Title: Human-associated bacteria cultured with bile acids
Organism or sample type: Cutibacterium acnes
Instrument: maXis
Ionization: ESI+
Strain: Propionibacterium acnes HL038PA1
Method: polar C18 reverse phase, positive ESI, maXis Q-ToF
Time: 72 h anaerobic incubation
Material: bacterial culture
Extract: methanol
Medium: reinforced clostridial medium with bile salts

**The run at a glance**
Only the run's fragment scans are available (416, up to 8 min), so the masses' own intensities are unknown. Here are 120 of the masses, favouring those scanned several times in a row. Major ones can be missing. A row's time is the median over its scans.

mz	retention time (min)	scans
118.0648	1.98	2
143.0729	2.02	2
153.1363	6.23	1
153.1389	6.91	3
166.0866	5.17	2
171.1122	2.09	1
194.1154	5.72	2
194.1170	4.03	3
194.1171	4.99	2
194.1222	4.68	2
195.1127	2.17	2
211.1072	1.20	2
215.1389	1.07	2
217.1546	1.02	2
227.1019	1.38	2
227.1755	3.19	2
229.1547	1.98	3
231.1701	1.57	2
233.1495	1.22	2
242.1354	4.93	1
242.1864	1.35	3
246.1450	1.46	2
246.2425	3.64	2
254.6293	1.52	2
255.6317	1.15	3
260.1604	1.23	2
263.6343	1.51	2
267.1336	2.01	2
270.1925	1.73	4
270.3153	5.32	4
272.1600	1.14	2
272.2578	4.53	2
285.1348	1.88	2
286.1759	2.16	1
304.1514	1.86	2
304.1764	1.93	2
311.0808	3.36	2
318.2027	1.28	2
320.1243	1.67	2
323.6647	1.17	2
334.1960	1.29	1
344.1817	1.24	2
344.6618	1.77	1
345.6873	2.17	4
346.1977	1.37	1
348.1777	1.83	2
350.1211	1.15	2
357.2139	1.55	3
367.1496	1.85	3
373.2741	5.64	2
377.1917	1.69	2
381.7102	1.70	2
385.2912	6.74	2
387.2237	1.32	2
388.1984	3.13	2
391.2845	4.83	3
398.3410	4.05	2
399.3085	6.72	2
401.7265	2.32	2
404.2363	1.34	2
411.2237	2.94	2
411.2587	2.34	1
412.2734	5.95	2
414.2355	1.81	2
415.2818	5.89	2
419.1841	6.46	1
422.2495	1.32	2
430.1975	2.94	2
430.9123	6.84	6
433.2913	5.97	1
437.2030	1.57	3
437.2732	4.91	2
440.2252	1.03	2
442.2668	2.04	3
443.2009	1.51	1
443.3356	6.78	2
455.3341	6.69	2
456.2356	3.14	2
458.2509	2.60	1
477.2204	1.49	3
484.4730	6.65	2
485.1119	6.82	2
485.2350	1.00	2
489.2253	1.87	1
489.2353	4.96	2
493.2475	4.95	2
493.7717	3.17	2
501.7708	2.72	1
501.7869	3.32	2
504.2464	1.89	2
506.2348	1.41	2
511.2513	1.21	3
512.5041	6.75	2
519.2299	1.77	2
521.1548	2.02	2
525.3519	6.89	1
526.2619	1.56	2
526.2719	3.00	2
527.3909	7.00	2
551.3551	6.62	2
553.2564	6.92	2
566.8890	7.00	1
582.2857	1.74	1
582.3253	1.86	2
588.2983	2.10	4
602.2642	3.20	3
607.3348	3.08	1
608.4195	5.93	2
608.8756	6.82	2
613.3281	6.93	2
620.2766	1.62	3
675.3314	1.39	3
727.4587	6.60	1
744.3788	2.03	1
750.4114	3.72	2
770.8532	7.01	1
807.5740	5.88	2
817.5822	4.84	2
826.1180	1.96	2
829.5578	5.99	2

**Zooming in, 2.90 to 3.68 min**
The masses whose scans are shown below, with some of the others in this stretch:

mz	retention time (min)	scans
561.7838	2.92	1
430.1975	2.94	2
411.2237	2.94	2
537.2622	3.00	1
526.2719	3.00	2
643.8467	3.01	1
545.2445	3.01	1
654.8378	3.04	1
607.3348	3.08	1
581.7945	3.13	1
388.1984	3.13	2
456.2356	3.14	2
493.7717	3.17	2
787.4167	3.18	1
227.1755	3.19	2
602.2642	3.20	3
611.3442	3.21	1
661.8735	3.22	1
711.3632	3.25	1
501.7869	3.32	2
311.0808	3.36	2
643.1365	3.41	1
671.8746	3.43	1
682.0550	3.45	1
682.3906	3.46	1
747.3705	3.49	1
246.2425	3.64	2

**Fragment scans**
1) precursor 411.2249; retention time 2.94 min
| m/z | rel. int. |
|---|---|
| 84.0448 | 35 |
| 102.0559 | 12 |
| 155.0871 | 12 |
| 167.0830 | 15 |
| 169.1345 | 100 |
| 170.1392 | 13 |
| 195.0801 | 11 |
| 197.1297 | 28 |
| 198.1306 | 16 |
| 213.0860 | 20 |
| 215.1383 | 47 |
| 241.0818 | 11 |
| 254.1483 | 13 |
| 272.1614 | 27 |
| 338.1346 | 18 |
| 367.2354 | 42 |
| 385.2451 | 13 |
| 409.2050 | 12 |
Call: Ion formula probably C19H31N4O6+. This scan alone may not settle the call. Estimated probability 0.77.
Peaks: 84.0448 C4H6NO+; 102.0559 C4H8NO2+; 169.1345 C9H17N2O+; 195.0801 C14H11O+; 213.0860 C9H13N2O4+ loss of C10H18N2O2; 215.1383 C10H19N2O3+ loss of C9H12N2O3; 241.0818 C10H13N2O5+ loss of C9H18N2O; 272.1614 C12H22N3O4+ loss of C7H9NO2; 338.1346 C15H20N3O6+ loss of C4H11N; 367.2354 C18H31N4O4+ loss of CO2

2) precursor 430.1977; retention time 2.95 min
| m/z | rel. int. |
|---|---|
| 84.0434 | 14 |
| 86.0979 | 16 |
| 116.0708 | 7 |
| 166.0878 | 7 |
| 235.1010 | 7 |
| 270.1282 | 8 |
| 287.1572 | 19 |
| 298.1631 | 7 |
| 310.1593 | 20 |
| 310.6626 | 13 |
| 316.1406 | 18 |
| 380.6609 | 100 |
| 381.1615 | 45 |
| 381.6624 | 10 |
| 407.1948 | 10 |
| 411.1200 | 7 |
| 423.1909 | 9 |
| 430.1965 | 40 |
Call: Fragments with one fitting formula: 116.0708 C5H10NO2+. Formula: undetermined. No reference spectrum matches.

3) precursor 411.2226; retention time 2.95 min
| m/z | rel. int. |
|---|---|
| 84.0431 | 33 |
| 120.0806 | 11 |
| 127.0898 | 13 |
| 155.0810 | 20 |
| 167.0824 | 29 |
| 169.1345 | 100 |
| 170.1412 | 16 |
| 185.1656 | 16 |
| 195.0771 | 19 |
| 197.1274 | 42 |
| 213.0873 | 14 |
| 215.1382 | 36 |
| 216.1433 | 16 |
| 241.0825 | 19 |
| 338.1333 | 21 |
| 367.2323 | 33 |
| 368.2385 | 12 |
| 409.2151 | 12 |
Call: Ion formula probably C19H31N4O6+. This scan alone may not settle the call. Estimated probability 0.77.
Peaks: 120.0806 C8H10N+; 155.0810 C7H11N2O2+; 167.0824 C8H11N2O2+; 169.1345 C9H17N2O+; 185.1656 C10H21N2O+; 195.0771 C9H11N2O3+; 197.1274 C10H17N2O2+; 213.0873 C9H13N2O4+ loss of C10H18N2O2; 215.1382 C10H19N2O3+ loss of C9H12N2O3; 241.0825 C10H13N2O5+ loss of C9H18N2O; 338.1333 C15H20N3O6+ loss of C4H11N; 367.2323 C18H31N4O4+ loss of CO2

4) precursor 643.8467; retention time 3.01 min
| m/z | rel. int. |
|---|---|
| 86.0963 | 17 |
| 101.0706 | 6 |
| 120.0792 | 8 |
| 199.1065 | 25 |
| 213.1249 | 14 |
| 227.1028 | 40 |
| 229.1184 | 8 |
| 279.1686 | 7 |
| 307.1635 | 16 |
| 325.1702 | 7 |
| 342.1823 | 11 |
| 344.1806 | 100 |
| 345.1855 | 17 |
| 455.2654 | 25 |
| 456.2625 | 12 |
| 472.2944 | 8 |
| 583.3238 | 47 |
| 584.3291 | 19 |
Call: Fragments with one fitting formula: 101.0706 C4H9N2O+, 86.0963 C5H12N+. Often a marker: 86.0963 (leucine or isoleucine immonium); isomers are possible. Formula: undetermined. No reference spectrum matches.

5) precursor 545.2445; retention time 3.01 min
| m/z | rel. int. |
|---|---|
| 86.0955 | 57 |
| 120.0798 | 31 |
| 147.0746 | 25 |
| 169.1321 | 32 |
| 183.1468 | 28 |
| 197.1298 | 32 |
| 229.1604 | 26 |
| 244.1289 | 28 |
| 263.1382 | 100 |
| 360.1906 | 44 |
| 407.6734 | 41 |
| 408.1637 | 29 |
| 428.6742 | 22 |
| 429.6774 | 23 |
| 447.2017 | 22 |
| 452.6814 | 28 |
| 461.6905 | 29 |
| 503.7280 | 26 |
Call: Fragments with one fitting formula: 86.0955 C5H12N+. Often a marker: 86.0955 (leucine or isoleucine immonium); isomers are possible. Formula: undetermined. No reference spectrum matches.

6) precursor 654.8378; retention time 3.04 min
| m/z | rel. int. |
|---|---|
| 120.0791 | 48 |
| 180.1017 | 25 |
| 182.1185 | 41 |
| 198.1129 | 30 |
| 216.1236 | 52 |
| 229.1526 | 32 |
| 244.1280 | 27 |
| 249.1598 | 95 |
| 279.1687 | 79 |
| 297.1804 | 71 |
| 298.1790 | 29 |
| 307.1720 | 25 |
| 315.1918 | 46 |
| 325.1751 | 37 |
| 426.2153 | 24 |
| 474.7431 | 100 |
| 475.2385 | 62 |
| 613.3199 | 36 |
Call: Formula: undetermined. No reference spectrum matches.

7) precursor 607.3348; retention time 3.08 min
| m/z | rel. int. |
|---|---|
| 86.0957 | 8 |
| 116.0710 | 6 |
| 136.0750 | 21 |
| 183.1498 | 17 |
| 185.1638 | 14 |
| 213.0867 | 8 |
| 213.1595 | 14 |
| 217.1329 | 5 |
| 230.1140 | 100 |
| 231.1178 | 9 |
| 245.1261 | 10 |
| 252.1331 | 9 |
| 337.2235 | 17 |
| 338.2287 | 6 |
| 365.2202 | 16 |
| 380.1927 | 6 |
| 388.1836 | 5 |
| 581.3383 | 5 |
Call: Fragments with one fitting formula: 116.0710 C5H10NO2+, 86.0957 C5H12N+. Formula: undetermined. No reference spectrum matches.

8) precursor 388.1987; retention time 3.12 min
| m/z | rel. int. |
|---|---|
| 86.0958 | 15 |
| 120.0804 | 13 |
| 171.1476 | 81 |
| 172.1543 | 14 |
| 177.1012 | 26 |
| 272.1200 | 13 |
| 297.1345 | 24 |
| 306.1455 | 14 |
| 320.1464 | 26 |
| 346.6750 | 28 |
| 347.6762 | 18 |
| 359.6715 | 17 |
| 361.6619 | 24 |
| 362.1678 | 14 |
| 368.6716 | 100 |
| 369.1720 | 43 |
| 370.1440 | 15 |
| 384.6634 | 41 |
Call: Neutral losses: C3H9NO2 to 297.1345. Fragments with one fitting formula: 120.0804 C8H10N+, 86.0958 C5H12N+. Often a marker: 86.0958 (leucine or isoleucine immonium); isomers are possible. Formula: undetermined. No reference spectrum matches.

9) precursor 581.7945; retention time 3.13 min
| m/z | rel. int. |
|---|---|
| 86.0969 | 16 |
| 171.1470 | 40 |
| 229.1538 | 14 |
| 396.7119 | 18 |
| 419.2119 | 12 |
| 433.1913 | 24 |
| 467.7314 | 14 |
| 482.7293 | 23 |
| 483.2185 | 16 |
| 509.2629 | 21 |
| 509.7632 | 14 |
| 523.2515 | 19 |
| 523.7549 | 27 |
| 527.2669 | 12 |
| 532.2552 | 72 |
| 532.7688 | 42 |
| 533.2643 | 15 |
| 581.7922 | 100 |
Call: Fragments with one fitting formula: 86.0969 C5H12N+. Often a marker: 86.0969 (leucine or isoleucine immonium); isomers are possible. Formula: undetermined. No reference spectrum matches.

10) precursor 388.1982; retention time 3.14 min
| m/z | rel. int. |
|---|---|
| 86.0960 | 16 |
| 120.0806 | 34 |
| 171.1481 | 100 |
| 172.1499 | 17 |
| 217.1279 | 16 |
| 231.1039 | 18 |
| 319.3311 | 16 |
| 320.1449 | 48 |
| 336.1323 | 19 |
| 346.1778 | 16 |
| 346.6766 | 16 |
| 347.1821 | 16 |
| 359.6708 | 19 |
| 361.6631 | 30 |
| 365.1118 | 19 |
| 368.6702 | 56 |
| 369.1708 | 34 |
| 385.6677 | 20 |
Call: Fragments with one fitting formula: 120.0806 C8H10N+, 86.0960 C5H12N+. Often a marker: 120.0806 (phenylalanine immonium), 86.0960 (leucine or isoleucine immonium); isomers are possible. Formula: undetermined. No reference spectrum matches.

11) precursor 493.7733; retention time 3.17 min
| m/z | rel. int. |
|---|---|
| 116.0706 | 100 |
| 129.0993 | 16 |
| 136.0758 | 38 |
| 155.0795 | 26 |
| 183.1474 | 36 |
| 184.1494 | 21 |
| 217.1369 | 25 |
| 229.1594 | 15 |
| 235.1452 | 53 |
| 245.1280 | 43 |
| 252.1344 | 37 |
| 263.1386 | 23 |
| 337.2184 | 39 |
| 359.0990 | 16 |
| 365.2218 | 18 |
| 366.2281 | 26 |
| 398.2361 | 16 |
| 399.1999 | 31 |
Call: Fragments with one fitting formula: 136.0758 C8H10NO+, 116.0706 C5H10NO2+. Often a marker: 136.0758 (tyrosine immonium); isomers are possible. Formula: undetermined. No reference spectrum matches.

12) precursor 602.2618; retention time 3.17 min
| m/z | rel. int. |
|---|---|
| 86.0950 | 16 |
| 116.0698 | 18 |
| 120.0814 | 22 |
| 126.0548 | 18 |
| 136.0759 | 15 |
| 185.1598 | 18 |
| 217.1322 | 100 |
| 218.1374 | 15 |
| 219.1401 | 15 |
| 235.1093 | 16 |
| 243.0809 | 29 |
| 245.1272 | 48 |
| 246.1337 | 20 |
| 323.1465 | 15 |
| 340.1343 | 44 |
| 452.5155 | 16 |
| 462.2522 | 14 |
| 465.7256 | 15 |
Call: Likely formula C29H39N5O7S ([M+H]+, ion C29H40N5O7S+). This scan alone may not settle the call. Estimated probability 0.74.
Candidates for C29H39N5O7S [M+H]+, with the chance of each: CSCCC(NC(=O)C1CCC(=O)N1)C(=O)N1CCCC1C(=O)NC(Cc1ccccc1)C(=O)N1CCCC1C(=O)O (in silico) (0.16); none of these (0.84)
Peaks: 116.0698 C5H10NO2+; 120.0814 C8H10N+; 126.0548 C6H8NO2+; 136.0759 C8H10NO+; 323.1465 C21H23OS+

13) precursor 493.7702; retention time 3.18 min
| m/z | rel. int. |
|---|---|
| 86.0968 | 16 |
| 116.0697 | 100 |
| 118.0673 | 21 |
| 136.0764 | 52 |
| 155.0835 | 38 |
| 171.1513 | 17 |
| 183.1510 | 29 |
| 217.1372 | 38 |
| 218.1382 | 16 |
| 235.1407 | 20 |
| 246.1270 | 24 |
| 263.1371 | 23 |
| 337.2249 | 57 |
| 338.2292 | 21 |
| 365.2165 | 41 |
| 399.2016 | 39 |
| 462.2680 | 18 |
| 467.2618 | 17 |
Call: Fragments with one fitting formula: 136.0764 C8H10NO+, 116.0697 C5H10NO2+, 86.0968 C5H12N+. Often a marker: 136.0764 (tyrosine immonium), 86.0968 (leucine or isoleucine immonium); isomers are possible. Formula: undetermined. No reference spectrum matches.

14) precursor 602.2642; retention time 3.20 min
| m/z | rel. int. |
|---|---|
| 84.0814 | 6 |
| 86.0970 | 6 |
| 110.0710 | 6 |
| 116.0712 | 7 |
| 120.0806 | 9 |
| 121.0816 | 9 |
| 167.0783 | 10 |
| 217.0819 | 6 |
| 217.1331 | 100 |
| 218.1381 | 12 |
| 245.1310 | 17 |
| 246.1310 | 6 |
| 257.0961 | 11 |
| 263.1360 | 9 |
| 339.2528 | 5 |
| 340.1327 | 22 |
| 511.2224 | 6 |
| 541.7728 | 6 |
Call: Likely formula C29H39N5O7S ([M+H]+, ion C29H40N5O7S+). This scan alone may not settle the call. Estimated probability 0.85.
Candidates for C29H39N5O7S [M+H]+, with the chance of each: CSCCC(NC(=O)C1CCC(=O)N1)C(=O)N1CCCC1C(=O)NC(Cc1ccccc1)C(=O)N1CCCC1C(=O)O (in silico) (0.18); none of these (0.82)
Peaks: 84.0814 C5H10N+; 86.0970 C5H12N+; 110.0710 C5H8N3+; 116.0712 C5H10NO2+; 120.0806 C8H10N+; 217.0819 C8H13N2O5+; 217.1331 C13H17N2O+; 246.1310 C15H20NS+; 263.1360 C9H19N4O5+; 340.1327 C15H22N3O4S+; 511.2224 C23H35N4O7S+ loss of C6H5N

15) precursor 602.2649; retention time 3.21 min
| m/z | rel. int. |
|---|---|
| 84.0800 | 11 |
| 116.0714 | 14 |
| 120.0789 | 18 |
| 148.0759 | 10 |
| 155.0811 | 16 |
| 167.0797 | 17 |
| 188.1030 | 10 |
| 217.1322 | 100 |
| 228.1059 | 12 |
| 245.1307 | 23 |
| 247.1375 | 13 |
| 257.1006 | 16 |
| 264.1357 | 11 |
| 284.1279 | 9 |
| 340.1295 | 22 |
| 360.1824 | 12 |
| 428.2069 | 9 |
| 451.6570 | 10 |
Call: Likely formula C29H39N5O7S ([M+H]+, ion C29H40N5O7S+). This scan alone may not settle the call. Estimated probability 0.88.
Candidates for C29H39N5O7S [M+H]+, with the chance of each: CSCCC(NC(=O)C1CCC(=O)N1)C(=O)N1CCCC1C(=O)NC(Cc1ccccc1)C(=O)N1CCCC1C(=O)O (in silico) (0.18); none of these (0.82)
Peaks: 84.0800 C5H10N+; 116.0714 C5H10NO2+; 148.0759 C9H10NO+; 155.0811 C7H11N2O2+; 188.1030 C7H14N3O3+; 228.1059 C11H18NO2S+; 245.1307 C11H21N2O2S+; 247.1375 C12H23O3S+; 428.2069 C24H30NO6+ loss of C5H10N4OS

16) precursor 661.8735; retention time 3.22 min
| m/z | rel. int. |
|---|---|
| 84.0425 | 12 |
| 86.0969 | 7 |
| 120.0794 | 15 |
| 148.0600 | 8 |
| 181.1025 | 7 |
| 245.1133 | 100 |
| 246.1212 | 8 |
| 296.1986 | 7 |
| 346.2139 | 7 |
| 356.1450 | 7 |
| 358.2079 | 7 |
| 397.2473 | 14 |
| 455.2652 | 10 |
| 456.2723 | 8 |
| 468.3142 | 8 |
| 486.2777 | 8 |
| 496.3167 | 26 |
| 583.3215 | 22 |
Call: Fragments with one fitting formula: 86.0969 C5H12N+. Formula: undetermined. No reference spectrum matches.

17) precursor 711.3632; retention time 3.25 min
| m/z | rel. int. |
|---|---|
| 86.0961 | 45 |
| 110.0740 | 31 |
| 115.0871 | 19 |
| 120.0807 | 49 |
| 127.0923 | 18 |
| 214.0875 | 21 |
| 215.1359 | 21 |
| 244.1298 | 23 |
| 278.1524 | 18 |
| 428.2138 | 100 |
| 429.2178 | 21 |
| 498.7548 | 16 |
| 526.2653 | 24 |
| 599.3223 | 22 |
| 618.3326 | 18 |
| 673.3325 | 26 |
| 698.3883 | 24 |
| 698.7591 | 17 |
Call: Fragments with one fitting formula: 120.0807 C8H10N+, 115.0871 C5H11N2O+, 86.0961 C5H12N+. Often a marker: 120.0807 (phenylalanine immonium), 86.0961 (leucine or isoleucine immonium); isomers are possible. Formula: undetermined. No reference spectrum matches.

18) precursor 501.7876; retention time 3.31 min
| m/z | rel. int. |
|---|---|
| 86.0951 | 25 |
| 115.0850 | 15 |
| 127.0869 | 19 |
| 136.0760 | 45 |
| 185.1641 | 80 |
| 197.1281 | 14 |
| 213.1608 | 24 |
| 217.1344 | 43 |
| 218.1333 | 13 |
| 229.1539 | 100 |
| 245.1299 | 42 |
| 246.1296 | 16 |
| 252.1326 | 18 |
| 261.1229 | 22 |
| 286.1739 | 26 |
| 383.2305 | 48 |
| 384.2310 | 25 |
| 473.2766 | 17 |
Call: Fragments with one fitting formula: 136.0760 C8H10NO+, 127.0869 C6H11N2O+. Often a marker: 136.0760 (tyrosine immonium); isomers are possible. Formula: undetermined. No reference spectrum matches.

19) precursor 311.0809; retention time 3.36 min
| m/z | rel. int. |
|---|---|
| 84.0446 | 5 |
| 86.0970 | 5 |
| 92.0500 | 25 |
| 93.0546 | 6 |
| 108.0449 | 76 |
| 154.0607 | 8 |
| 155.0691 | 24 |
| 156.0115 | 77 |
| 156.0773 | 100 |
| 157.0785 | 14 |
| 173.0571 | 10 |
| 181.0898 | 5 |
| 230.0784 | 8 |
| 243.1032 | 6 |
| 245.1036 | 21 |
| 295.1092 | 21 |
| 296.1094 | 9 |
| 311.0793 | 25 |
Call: Likely Sulfadimethoxine, COc1cc(NS(=O)(=O)c2ccc(N)cc2)nc(OC)n1 (C12H14N4O4S, [M+H]+). Estimated probability 0.75.
Candidates for C12H14N4O4S [M+H]+, with the chance of each: Sulfadimethoxine, COc1cc(NS(=O)(=O)c2ccc(N)cc2)nc(OC)n1 (0.75); sulphamoprine, COc1cc(OC)nc(NS(=O)(=O)c2ccc(N)cc2)n1 (0.09); Sulfadoxine, COc1ncnc(NS(=O)(=O)c2ccc(N)cc2)c1OC (0.05); none of these (0.11)
Peaks: 84.0446 C4H6NO+; 92.0500 C6H6N+ (piece *c1ccc(N)cc1); 108.0449 C6H6NO+; 154.0607 C6H8N3O2+ (piece *Nc1cc(OC)nc(OC)n1); 155.0691 C6H9N3O2+•; 156.0115 C6H6NO2S+ (piece *S(=O)(=O)c1ccc(N)cc1); 156.0773 C6H10N3O2+ (piece *Nc1cc(OC)nc(OC)n1); 245.1036 C12H13N4O2+ loss of H2O2S; 311.0793 C12H15N4O4S+ precursor

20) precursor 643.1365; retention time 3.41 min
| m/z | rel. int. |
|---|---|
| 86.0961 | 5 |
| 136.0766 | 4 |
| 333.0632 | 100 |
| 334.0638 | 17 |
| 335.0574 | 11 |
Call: Elutes with scan 19, and together they fit one molecule, C12H14N4O4S, as [M+H]+ there and [2M+Na]+ here. That would make the ion C24H28N8NaO8S2+.
Peaks: 86.0961 C5H12N+; 136.0766 C8H10NO+

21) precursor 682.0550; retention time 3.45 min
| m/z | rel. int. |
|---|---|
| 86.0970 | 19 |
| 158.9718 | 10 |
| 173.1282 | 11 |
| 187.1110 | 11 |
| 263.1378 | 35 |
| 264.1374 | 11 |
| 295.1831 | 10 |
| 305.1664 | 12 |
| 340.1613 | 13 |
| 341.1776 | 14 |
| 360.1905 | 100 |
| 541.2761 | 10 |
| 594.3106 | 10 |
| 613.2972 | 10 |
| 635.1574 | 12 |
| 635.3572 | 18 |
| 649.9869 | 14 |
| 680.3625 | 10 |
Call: Fragments with one fitting formula: 86.0970 C5H12N+. Often a marker: 86.0970 (leucine or isoleucine immonium); isomers are possible. Formula: undetermined. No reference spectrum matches.

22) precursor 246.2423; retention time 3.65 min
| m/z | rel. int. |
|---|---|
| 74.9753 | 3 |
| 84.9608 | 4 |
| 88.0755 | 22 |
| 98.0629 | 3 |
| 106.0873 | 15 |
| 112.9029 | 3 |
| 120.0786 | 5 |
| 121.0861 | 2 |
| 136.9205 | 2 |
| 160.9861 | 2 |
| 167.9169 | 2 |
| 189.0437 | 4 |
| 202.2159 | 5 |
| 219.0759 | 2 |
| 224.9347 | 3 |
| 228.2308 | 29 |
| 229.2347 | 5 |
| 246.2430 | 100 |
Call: Ion formula probably C14H32NO2+. Estimated probability 0.84.
Candidates, with the chance of each: Myristic acid, CCCCCCCCCCCCCC(=O)O as [M+NH4]+ (0.26); 2-[decyl(2-hydroxyethyl)amino]ethanol, CCCCCCCCCCN(CCO)CCO as [M+H]+ (0.10); none of these (0.64)
Peaks: 88.0755 C4H10NO+ loss of C10H22O; 202.2159 C12H28NO+ loss of C2H4O; 228.2308 C14H30NO+ loss of H2O; 246.2430 C14H32NO2+ precursor

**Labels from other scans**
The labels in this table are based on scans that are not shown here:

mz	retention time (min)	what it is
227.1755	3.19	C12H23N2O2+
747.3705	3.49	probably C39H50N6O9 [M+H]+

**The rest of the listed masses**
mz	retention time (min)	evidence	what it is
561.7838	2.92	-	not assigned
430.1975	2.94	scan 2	not assigned
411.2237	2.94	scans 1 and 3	tentatively C19H31N4O6+
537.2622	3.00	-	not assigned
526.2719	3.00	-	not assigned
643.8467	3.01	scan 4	not assigned
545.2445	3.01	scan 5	not assigned
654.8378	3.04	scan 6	not assigned
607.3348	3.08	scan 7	not assigned
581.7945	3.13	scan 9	not assigned
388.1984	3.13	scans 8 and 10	not assigned
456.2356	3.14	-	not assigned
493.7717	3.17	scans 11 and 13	not assigned
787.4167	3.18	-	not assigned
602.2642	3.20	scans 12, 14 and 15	probably C29H39N5O7S [M+H]+
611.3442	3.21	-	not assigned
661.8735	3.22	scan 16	not assigned
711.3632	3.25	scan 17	not assigned
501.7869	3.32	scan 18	not assigned
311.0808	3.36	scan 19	likely Sulfadimethoxine, C12H14N4O4S [M+H]+, often an added standard
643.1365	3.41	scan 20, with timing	probably [2M+Na]+ of the molecule that gives 311.0808 (likely Sulfadimethoxine), often an added standard
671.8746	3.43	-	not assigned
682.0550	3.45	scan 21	not assigned
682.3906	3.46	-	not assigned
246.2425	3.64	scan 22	tentatively C14H32NO2+

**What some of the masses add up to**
- At 3.36 min, 2 masses probably come from one molecule, likely Sulfadimethoxine (C12H14N4O4S), often an added standard: 311.0808 [M+H]+ and 643.1365 [2M+Na]+.